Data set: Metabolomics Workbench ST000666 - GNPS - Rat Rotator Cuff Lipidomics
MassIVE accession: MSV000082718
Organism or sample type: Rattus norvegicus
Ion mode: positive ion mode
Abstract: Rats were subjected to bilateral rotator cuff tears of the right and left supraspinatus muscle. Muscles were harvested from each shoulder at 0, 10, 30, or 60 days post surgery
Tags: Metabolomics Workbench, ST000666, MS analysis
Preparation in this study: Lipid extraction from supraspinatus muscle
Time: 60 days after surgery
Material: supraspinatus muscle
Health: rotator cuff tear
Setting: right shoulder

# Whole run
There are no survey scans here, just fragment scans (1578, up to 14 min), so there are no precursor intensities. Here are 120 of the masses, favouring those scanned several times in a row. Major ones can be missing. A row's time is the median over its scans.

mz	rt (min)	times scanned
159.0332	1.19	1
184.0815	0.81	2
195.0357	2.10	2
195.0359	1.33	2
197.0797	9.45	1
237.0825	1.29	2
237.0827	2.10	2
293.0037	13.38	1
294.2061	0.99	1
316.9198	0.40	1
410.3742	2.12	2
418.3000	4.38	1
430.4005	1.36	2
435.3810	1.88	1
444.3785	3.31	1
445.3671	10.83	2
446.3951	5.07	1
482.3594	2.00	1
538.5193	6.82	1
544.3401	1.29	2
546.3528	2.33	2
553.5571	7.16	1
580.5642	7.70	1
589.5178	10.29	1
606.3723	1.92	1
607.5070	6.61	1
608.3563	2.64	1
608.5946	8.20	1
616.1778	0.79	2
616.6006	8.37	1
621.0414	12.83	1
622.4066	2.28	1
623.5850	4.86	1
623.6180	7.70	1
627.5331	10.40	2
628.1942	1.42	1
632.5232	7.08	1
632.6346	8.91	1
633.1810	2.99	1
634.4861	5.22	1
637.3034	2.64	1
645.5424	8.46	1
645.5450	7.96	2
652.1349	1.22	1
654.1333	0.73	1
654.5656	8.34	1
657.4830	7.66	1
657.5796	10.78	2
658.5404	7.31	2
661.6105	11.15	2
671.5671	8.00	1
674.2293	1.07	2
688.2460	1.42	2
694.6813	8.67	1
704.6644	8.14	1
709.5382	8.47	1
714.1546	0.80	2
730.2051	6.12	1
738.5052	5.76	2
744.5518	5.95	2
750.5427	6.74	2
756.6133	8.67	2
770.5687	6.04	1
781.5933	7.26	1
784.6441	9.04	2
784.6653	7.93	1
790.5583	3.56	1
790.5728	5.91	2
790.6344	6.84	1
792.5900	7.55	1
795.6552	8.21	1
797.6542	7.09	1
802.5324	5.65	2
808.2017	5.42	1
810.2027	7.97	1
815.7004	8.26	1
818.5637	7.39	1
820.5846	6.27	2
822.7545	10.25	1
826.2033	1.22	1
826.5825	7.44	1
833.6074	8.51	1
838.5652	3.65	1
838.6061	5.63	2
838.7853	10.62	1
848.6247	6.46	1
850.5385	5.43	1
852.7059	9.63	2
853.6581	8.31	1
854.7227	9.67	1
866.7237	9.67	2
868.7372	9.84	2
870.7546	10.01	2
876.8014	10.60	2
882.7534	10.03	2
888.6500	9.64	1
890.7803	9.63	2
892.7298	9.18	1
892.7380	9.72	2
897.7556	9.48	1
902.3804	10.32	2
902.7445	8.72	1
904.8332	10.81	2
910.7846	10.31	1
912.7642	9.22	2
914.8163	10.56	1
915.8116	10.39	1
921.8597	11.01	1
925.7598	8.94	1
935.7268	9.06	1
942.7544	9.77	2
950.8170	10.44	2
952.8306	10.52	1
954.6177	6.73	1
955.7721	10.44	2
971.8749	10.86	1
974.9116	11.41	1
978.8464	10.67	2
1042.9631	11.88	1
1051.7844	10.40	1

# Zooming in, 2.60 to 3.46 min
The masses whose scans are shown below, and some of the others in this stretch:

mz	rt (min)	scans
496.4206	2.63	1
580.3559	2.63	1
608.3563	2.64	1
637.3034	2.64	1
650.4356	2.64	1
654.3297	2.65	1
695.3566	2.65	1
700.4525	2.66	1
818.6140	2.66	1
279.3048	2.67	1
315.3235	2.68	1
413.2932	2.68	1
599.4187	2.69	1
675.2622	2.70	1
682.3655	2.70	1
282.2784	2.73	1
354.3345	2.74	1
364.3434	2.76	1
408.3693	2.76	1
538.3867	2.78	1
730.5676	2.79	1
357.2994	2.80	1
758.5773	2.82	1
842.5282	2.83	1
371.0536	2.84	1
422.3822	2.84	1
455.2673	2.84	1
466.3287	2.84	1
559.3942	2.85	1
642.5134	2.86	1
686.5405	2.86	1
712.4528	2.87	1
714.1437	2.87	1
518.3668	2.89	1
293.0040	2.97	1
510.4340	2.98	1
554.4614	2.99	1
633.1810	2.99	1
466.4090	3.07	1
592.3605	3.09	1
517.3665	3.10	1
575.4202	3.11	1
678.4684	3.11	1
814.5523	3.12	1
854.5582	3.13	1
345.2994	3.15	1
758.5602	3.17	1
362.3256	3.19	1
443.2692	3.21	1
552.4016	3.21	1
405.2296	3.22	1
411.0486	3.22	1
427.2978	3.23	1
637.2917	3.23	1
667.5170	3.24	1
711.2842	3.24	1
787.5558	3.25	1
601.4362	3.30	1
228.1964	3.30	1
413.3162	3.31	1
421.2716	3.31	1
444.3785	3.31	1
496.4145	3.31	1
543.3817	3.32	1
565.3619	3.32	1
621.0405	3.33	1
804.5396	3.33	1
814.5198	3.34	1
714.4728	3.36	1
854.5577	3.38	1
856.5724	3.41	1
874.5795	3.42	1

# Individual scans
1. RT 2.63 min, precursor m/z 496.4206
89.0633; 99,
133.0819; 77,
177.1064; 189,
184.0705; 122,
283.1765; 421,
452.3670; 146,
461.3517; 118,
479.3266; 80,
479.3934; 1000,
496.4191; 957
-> Best ion formula, uncertain: C26H58NO7+.
Structure candidates for C26H54O7 [M+NH4]+, most likely first:
- 30% 3,6,9,12,15,18-Hexaoxadotriacontan-1-ol, CCCCCCCCCCCCCCOCCOCCOCCOCCOCCOCCO
- 70% not listed
Peak assignments:
- 283.1765: C12H27O7+
- 479.3934: C26H55O7+ (loss of NH3)
- 496.4191: precursor

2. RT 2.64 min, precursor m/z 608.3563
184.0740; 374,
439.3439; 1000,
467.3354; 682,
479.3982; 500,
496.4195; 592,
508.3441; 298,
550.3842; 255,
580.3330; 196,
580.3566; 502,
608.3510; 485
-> Best ion formula, uncertain: C29H55NO10P+. A better scan would help confirm this.

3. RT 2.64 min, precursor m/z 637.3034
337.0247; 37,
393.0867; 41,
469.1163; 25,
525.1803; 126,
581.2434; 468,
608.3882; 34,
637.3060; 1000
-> Best ion formula, uncertain: C33H51O8P2+. This ion alone may not settle the call.
Peak assignments:
- 393.0867: C15H23O8P2+
- 469.1163: C21H27O8P2+ (loss of C12H24)
- 525.1803: C25H35O8P2+ (loss of C8H16)
- 581.2434: C29H43O8P2+ (loss of C4H8)
- 637.3060: precursor

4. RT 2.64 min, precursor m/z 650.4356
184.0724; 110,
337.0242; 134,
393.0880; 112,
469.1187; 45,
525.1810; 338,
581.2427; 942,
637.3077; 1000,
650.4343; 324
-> Best ion formula, uncertain: C33H65NO9P+. A better scan would help confirm this. Much of the strong signal is not assigned to this ion.

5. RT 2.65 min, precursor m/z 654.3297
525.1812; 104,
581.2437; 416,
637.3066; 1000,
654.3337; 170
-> [M+NH4]+ of C33H50O8P2; best candidate, uncertain: CC(C)(C)c1ccc(OP2(=O)OCC3(CO2)COP(=O)(Oc2ccc(C(C)(C)C)cc2C(C)(C)C)OC3)c(C(C)(C)C)c1.
Structure candidates for C33H50O8P2 [M+NH4]+, most likely first:
- 63% CC(C)(C)c1ccc(OP2(=O)OCC3(CO2)COP(=O)(Oc2ccc(C(C)(C)C)cc2C(C)(C)C)OC3)c(C(C)(C)C)c1
- 37% not listed
Peak assignments:
- 525.1812: C25H35O8P2+ (loss of C8H19N)
- 581.2437: C29H43O8P2+ (loss of C4H11N)
- 637.3066: C33H51O8P2+ (loss of NH3)
- 654.3337: precursor

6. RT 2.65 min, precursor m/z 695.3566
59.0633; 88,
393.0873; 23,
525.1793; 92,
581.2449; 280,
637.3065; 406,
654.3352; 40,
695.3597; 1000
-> Best ion formula, uncertain: C35H57N2O8P2+. This ion alone may not settle the call.
Peak assignments:
- 393.0873: C15H23O8P2+
- 525.1793: C25H35O8P2+ (loss of C10H22N2)
- 581.2449: C29H43O8P2+ (loss of C6H14N2)
- 637.3065: C33H51O8P2+ (loss of C2H6N2)
- 654.3352: C33H54NO8P2+ (loss of C2H3N)
- 695.3597: precursor

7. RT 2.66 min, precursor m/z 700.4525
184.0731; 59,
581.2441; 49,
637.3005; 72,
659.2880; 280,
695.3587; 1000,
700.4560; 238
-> Best ion formula, uncertain: C35H68NNaO9P+. This ion alone may not settle the call. Much of the strong signal is not assigned to this ion.

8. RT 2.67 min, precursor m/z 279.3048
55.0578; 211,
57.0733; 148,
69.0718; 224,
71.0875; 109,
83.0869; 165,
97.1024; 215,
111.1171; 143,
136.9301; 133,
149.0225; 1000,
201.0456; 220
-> The ion is C20H39+. Much of the strong signal is not assigned to this ion.

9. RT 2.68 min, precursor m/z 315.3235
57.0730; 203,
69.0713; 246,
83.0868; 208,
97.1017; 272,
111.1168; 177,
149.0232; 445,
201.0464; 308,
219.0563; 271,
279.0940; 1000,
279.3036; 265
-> Neutral losses: 2 H2O to 279.3036. By mass alone: 111.1168 C8H15+, 97.1017 C7H13+.

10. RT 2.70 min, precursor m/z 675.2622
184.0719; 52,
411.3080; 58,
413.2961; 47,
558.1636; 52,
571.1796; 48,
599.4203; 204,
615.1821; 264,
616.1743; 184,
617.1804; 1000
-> Best ion formula, uncertain: C33H50KO8P2+. This ion alone may not settle the call.
Peak assignments:
- 571.1796: C28H38KO6P2+ (loss of C5H12O2)
- 617.1804: C29H40KO8P2+ (loss of C4H10)

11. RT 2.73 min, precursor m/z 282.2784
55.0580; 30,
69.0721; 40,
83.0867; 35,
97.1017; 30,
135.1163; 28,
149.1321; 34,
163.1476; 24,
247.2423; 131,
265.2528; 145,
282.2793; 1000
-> Ion C18H36NO+, likely [M+H]+ of C18H35NO; structure open.
Peak assignments:
- 97.1017: C7H13+ (loss of C11H23NO)
- 135.1163: C10H15+
- 149.1321: C11H17+
- 247.2423: C18H31+ (loss of H2O + NH3)
- 265.2528: C18H33O+ (loss of NH3)
- 282.2793: precursor

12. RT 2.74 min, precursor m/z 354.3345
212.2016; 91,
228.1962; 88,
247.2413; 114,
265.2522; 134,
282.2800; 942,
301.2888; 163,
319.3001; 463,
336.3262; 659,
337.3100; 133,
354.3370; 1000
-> The ion is C22H44NO2+.
Peak assignments:
- 212.2016: C13H26NO+ (loss of C9H18O)
- 228.1962: C13H26NO2+ (loss of C9H18)
- 265.2522: C18H33O+ (loss of C4H11NO)
- 282.2800: C18H36NO+ (loss of C4H8O)
- 301.2888: C22H37+ (loss of 2 H2O + NH3)
- 319.3001: C22H39O+ (loss of H2O + NH3)
- 336.3262: C22H42NO+ (loss of H2O)
- 337.3100: C22H41O2+ (loss of NH3)
- 354.3370: precursor

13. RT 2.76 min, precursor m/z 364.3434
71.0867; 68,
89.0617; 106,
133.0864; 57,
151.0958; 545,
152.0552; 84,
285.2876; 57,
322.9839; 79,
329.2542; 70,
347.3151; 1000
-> Ion C20H46NO4+, likely [M+NH4]+ of C20H42O4; structure open. A better scan would help confirm this.
Structure candidates for C20H42O4 [M+NH4]+, most likely first:
- 32% 2-[2-(2-tetradecoxyethoxy)ethoxy]ethanol, CCCCCCCCCCCCCCOCCOCCOCCO
- 68% not listed
Peak assignments:
- 151.0958: C6H15O4+
- 347.3151: C20H43O4+ (loss of NH3)

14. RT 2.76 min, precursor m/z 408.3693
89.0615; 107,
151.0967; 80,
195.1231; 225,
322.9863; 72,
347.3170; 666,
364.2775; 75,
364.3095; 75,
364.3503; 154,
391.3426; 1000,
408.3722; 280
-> [M+NH4]+ of C22H46O5; a weak lead is 2-[2-[2-(2-tetradecoxyethoxy)ethoxy]ethoxy]ethanol, CCCCCCCCCCCCCCOCCOCCOCCOCCO or something close to it. Likely class: Organooxygen compounds.
Peak assignments:
- 151.0967: C6H15O4+
- 195.1231: C8H19O5+
- 347.3170: C20H43O4+ (loss of C2H7NO)
- 391.3426: C22H47O5+ (loss of NH3)
- 408.3722: precursor

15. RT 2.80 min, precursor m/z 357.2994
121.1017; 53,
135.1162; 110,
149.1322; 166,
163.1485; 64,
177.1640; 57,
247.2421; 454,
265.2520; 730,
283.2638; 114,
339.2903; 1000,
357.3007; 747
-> The ion is C21H41O4+.
Peak assignments:
- 121.1017: C9H13+
- 135.1162: C10H15+
- 149.1322: C11H17+
- 163.1485: C12H19+
- 177.1640: C13H21+
- 247.2421: C18H31+
- 265.2520: C18H33O+ (loss of C3H8O3)
- 283.2638: C18H35O2+ (loss of C3H6O2)
- 339.2903: C21H39O3+ (loss of H2O)
- 357.3007: precursor

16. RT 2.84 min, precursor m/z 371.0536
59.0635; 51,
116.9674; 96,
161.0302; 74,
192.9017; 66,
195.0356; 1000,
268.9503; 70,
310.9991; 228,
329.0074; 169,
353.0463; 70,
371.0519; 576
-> Likely metal adduct ion.

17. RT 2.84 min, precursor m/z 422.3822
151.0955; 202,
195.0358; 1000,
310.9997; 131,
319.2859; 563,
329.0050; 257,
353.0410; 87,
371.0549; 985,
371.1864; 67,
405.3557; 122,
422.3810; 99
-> The ion is C23H52NO5+. A better scan would help confirm this. Much of the strong signal is not assigned to this ion.

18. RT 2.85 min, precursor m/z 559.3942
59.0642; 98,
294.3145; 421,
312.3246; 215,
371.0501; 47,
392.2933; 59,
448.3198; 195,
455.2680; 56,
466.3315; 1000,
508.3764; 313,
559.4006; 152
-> The ion is C29H55N2O8+. This ion alone may not settle the call.
Peak assignments:
- 294.3145: C20H40N+
- 448.3198: C27H44O5+•
- 466.3315: C27H46O6+•
- 559.4006: precursor

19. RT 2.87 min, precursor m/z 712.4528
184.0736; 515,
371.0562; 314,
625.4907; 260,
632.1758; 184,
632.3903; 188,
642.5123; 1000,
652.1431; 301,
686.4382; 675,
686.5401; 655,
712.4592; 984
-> Best ion formula, uncertain: C38H67NO9P+.

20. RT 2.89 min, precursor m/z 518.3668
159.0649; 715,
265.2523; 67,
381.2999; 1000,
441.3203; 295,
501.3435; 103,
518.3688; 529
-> [M+NH4]+ of C27H48O8; a weak lead is 2,3-diacetyloxypropyl 12-acetyloxyoctadecanoate, CCCCCCC(CCCCCCCCCCC(=O)OCC(COC(C)=O)OC(C)=O)OC(C)=O or something close to it.
Structure candidates for C27H48O8 [M+NH4]+, most likely first:
- 39% 2,3-diacetyloxypropyl 12-acetyloxyoctadecanoate, CCCCCCC(CCCCCCCCCCC(=O)OCC(COC(C)=O)OC(C)=O)OC(C)=O
- 7% 1,3-diacetyloxypropan-2-yl 12-acetyloxyoctadecanoate, CCCCCCC(CCCCCCCCCCC(=O)OC(COC(C)=O)COC(C)=O)OC(C)=O
- 4% 2,3-diacetyloxypropyl 10-acetyloxyoctadecanoate, CCCCCCCCC(CCCCCCCCC(=O)OCC(COC(C)=O)OC(C)=O)OC(C)=O
- 50% not listed
Peak assignments:
- 159.0649: C7H11O4+
- 265.2523: C18H33O+
- 381.2999: C23H41O4+ (loss of C4H11NO4)
- 441.3203: C25H45O6+ (loss of C2H7NO2)
- 501.3435: C27H49O8+ (loss of NH3)
- 518.3688: precursor

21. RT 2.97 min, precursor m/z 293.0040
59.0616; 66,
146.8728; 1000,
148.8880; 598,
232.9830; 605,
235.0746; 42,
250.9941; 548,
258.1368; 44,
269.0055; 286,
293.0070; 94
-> Neutral losses: C2H2O to 250.9941, C2H4O2 to 232.9830.

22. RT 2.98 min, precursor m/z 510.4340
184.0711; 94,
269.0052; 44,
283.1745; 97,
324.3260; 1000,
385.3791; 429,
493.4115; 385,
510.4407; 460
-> Best ion formula, uncertain: C27H60NO7+. A better scan would help confirm this.

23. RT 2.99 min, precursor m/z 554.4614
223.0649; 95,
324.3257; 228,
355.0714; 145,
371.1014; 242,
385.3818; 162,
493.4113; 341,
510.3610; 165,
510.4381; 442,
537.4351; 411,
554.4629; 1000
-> The ion is C29H64NO8+. A better scan would help confirm this.

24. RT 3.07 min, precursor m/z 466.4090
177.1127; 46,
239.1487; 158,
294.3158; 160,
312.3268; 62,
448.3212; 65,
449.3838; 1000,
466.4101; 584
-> [M+NH4]+ of C25H52O6; a weak lead is CCCCCCCCCCCCCCCOCCOCCOCCOCCOCCO or something close to it.
Peak assignments:
- 239.1487: C10H23O6+
- 449.3838: C25H53O6+ (loss of NH3)
- 466.4101: precursor

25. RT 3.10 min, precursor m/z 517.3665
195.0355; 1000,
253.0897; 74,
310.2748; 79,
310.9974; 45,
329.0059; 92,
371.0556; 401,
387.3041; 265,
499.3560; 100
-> Ion C27H53N2O5S+, likely [M+H]+ of C27H52N2O5S; structure open. Likely class: Fatty Acyls. A better scan would help confirm this.
Structure candidates for C27H52N2O5S [M+H]+, most likely first:
- 14% CCCCCCCCCCCCCCCC(=O)SCCNC(=O)CCNC(=O)C(O)C(C)(C)CO (in silico)
- 86% not listed
Peak assignments:
- 195.0355: C9H9NO2S+•
- 253.0897: C13H17O3S+
- 310.2748: C19H36NO2+
- 387.3041: C21H43N2O2S+ (loss of C6H10O3)
- 499.3560: C27H51N2O4S+ (loss of H2O)

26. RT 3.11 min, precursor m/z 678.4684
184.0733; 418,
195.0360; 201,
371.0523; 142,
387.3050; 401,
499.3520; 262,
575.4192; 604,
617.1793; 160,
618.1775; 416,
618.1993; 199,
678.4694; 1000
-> Best ion formula, uncertain: C35H69NO9P+. A better scan would help confirm this.

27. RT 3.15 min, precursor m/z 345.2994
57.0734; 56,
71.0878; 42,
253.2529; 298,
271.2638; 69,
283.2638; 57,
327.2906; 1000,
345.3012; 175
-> Tentatively the lipid MG 17:0 (C20H40O4, [M+H]+).
Peak assignments:
- 253.2529: C17H33O+ (loss of C3H8O3)
- 271.2638: C17H35O2+ (loss of C3H6O2)
- 283.2638: C18H35O2+ (loss of C2H6O2)
- 327.2906: C20H39O3+ (loss of H2O)
- 345.3012: precursor

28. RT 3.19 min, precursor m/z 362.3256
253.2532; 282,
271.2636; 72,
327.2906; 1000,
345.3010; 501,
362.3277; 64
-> Comes out with scan 27, and together they fit one molecule, C20H40O4, as [M+H]+ there and [M+NH4]+ here. Likely the lipid MG 17:0 (C20H40O4, [M+NH4]+).
Peak assignments:
- 253.2532: C17H33O+
- 271.2636: C17H35O2+ (loss of C3H9NO2)
- 327.2906: C20H39O3+ (loss of H2O + NH3)
- 345.3010: C20H41O4+ (loss of NH3)
- 362.3277: precursor

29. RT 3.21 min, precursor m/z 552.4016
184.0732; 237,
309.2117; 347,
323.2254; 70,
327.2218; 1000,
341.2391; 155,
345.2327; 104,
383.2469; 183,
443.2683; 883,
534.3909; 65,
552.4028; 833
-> Best ion formula, uncertain: C28H59NO7P+. A better scan would help confirm this. Much of the strong signal is not assigned to this ion.

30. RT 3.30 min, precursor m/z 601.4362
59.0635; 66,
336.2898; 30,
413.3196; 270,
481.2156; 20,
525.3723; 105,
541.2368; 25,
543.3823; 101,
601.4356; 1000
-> Tentative formulas, best first: C39H57N2O3+, score 0.25.

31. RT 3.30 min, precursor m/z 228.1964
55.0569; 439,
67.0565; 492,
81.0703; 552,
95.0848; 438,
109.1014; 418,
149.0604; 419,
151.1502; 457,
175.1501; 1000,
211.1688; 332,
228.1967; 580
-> By mass alone: 109.1014 C8H13+, 95.0848 C7H11+, 81.0703 C6H9+.

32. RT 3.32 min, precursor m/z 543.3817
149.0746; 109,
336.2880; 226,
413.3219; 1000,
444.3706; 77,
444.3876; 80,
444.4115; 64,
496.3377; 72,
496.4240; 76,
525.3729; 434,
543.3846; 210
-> Best ion formula, uncertain: C29H55N2O5S+.
Structure candidates for C29H54N2O5S [M+H]+, most likely first:
- 15% CCCCCCCCC=CCCCCCCCC(=O)SCCNC(=O)CCNC(=O)C(O)C(C)(C)CO (in silico)
- 85% not listed
Peak assignments:
- 149.0746: C5H13N2OS+
- 444.3706: C25H50NO5+ (loss of C4H5NS)
- 444.3876: C26H54NO2S+ (loss of C3HNO3)
- 525.3729: C29H53N2O4S+ (loss of H2O)
- 543.3846: precursor

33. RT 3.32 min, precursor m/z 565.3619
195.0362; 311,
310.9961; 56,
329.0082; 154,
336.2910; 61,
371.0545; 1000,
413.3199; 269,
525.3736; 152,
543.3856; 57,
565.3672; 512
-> Best ion formula, uncertain: C29H54N2NaO5S+. This ion alone may not settle the call.

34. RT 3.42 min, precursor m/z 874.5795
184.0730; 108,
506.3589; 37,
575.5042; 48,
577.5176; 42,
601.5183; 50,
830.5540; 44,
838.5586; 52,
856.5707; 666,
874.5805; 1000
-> Best ion formula, uncertain: C46H85NO12P+.
Structure candidates for C46H84NO12P [M+H]+, most likely first:
- 22% CCC=CCC(O)C=CC1OC(O)CC(O)C1CC=CCCCC(=O)OC(COC(=O)CCCCCCCCCCCCCCCCC)COP(=O)([O-])OCC[N+](C)(C)C
- 10% CCCCCCCCCCCCCCCCCC(=O)OCC(COP(=O)([O-])OCC[N+](C)(C)C)OC(=O)CCCC=CCC1C2CC(OO2)C1C=CC(CCCCC)OO
- 7% CCCCCCC=CCCCCCCCCCC(=O)OC(COC(=O)CCCCC(=O)CC1C(O)CC(O)C1C=CC(O)CCCCC)COP(=O)([O-])OCC[N+](C)(C)C
- 3% CCCCCCC=CCCCCCCCCCC(=O)OC(COC(=O)CCCC=CCC1C(O)CC(O)OC1C=CC(O)CCCCC)COP(=O)([O-])OCC[N+](C)(C)C
- 58% not listed
Peak assignments:
- 184.0730: C5H15NO4P+
- 506.3589: C26H53NO6P+
- 575.5042: C37H67O4+
- 577.5176: C37H69O4+
- 601.5183: C39H69O4+
- 830.5540: C44H81NO11P+ (loss of C2H4O)
- 838.5586: C46H81NO10P+ (loss of 2 H2O)
- 856.5707: C46H83NO11P+ (loss of H2O)
- 874.5805: precursor

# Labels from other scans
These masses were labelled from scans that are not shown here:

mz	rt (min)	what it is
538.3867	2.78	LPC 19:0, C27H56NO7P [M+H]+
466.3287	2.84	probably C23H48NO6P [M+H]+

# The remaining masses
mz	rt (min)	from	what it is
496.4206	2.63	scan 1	tentatively C26H58NO7+
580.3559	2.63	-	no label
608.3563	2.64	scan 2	tentatively C29H55NO10P+
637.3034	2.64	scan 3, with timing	probably [M+H]+ of the molecule that gives 654.3297 (C33H50O8P2), usually a lab contaminant
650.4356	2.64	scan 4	tentatively C33H65NO9P+ (the spectrum may be mixed)
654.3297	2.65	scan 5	tentatively CC(C)(C)c1ccc(OP2(=O)OCC3(CO2)COP(=O)(Oc2ccc(C(C)(C)C)cc2C(C)(C)C)OC3)c(C(C)(C)C)c1, C33H50O8P2 [M+NH4]+, usually a lab contaminant
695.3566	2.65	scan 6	tentatively C35H57N2O8P2+
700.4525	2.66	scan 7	tentatively C35H68NNaO9P+ (the spectrum may be mixed)
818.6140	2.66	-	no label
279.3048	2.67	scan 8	probably C20H39+ (the spectrum may be mixed)
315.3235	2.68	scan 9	no label
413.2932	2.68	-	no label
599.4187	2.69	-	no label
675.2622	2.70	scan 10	tentatively C33H50KO8P2+
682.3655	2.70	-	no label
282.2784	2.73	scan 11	probably C18H35NO [M+H]+
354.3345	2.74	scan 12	C22H44NO2+
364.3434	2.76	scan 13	probably C20H42O4 [M+NH4]+
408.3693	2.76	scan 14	tentatively 2-[2-[2-(2-tetradecoxyethoxy)ethoxy]ethoxy]ethanol or an isomer, C22H46O5 [M+NH4]+, usually a lab contaminant
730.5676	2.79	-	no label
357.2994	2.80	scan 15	C21H41O4+
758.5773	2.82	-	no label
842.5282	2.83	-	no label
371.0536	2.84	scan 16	probably a metal adduct ion
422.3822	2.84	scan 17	probably C23H52NO5+ (the spectrum may be mixed)
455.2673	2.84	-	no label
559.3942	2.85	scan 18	probably C29H55N2O8+
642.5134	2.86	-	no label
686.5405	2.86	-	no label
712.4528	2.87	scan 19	tentatively C38H67NO9P+
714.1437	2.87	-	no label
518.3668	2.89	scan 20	tentatively 2,3-diacetyloxypropyl 12-acetyloxyoctadecanoate or an isomer, C27H48O8 [M+NH4]+
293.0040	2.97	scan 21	no label
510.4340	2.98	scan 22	tentatively C27H60NO7+
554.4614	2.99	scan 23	probably C29H64NO8+
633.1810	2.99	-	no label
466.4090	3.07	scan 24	tentatively CCCCCCCCCCCCCCCOCCOCCOCCOCCOCCO or an isomer, C25H52O6 [M+NH4]+, usually a lab contaminant
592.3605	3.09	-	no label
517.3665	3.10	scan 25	probably C27H52N2O5S [M+H]+
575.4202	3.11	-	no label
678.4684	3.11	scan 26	tentatively C35H69NO9P+
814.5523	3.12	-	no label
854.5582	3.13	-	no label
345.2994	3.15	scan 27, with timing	probably [M+H]+ of the molecule that gives 362.3256 (likely MG 17:0)
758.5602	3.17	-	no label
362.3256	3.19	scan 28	likely MG 17:0, C20H40O4 [M+NH4]+
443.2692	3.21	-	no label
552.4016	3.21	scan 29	tentatively C28H59NO7P+ (the spectrum may be mixed)
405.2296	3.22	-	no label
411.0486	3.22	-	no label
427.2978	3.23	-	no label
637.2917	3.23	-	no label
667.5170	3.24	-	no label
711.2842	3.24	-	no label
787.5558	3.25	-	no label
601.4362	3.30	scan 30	no label
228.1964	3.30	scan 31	no label
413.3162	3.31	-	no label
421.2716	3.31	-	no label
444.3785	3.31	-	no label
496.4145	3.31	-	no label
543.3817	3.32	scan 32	tentatively C29H55N2O5S+
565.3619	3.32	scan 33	tentatively C29H54N2NaO5S+
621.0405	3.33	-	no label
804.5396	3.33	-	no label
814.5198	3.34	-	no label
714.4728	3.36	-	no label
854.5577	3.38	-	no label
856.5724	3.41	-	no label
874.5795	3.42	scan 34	tentatively C46H85NO12P+

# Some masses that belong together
- At 2.65 min, 2 masses probably come from one molecule, tentatively CC(C)(C)c1ccc(OP2(=O)OCC3(CO2)COP(=O)(Oc2ccc(C(C)(C)C)cc2C(C)(C)C)OC3)c(C(C)(C)C)c1 (C33H50O8P2), usually a lab contaminant: 654.3297 [M+NH4]+ and 637.3034 [M+H]+.
- At 3.19 min, 2 masses probably come from one molecule, likely MG 17:0 (C20H40O4): 362.3256 [M+NH4]+ and 345.2994 [M+H]+.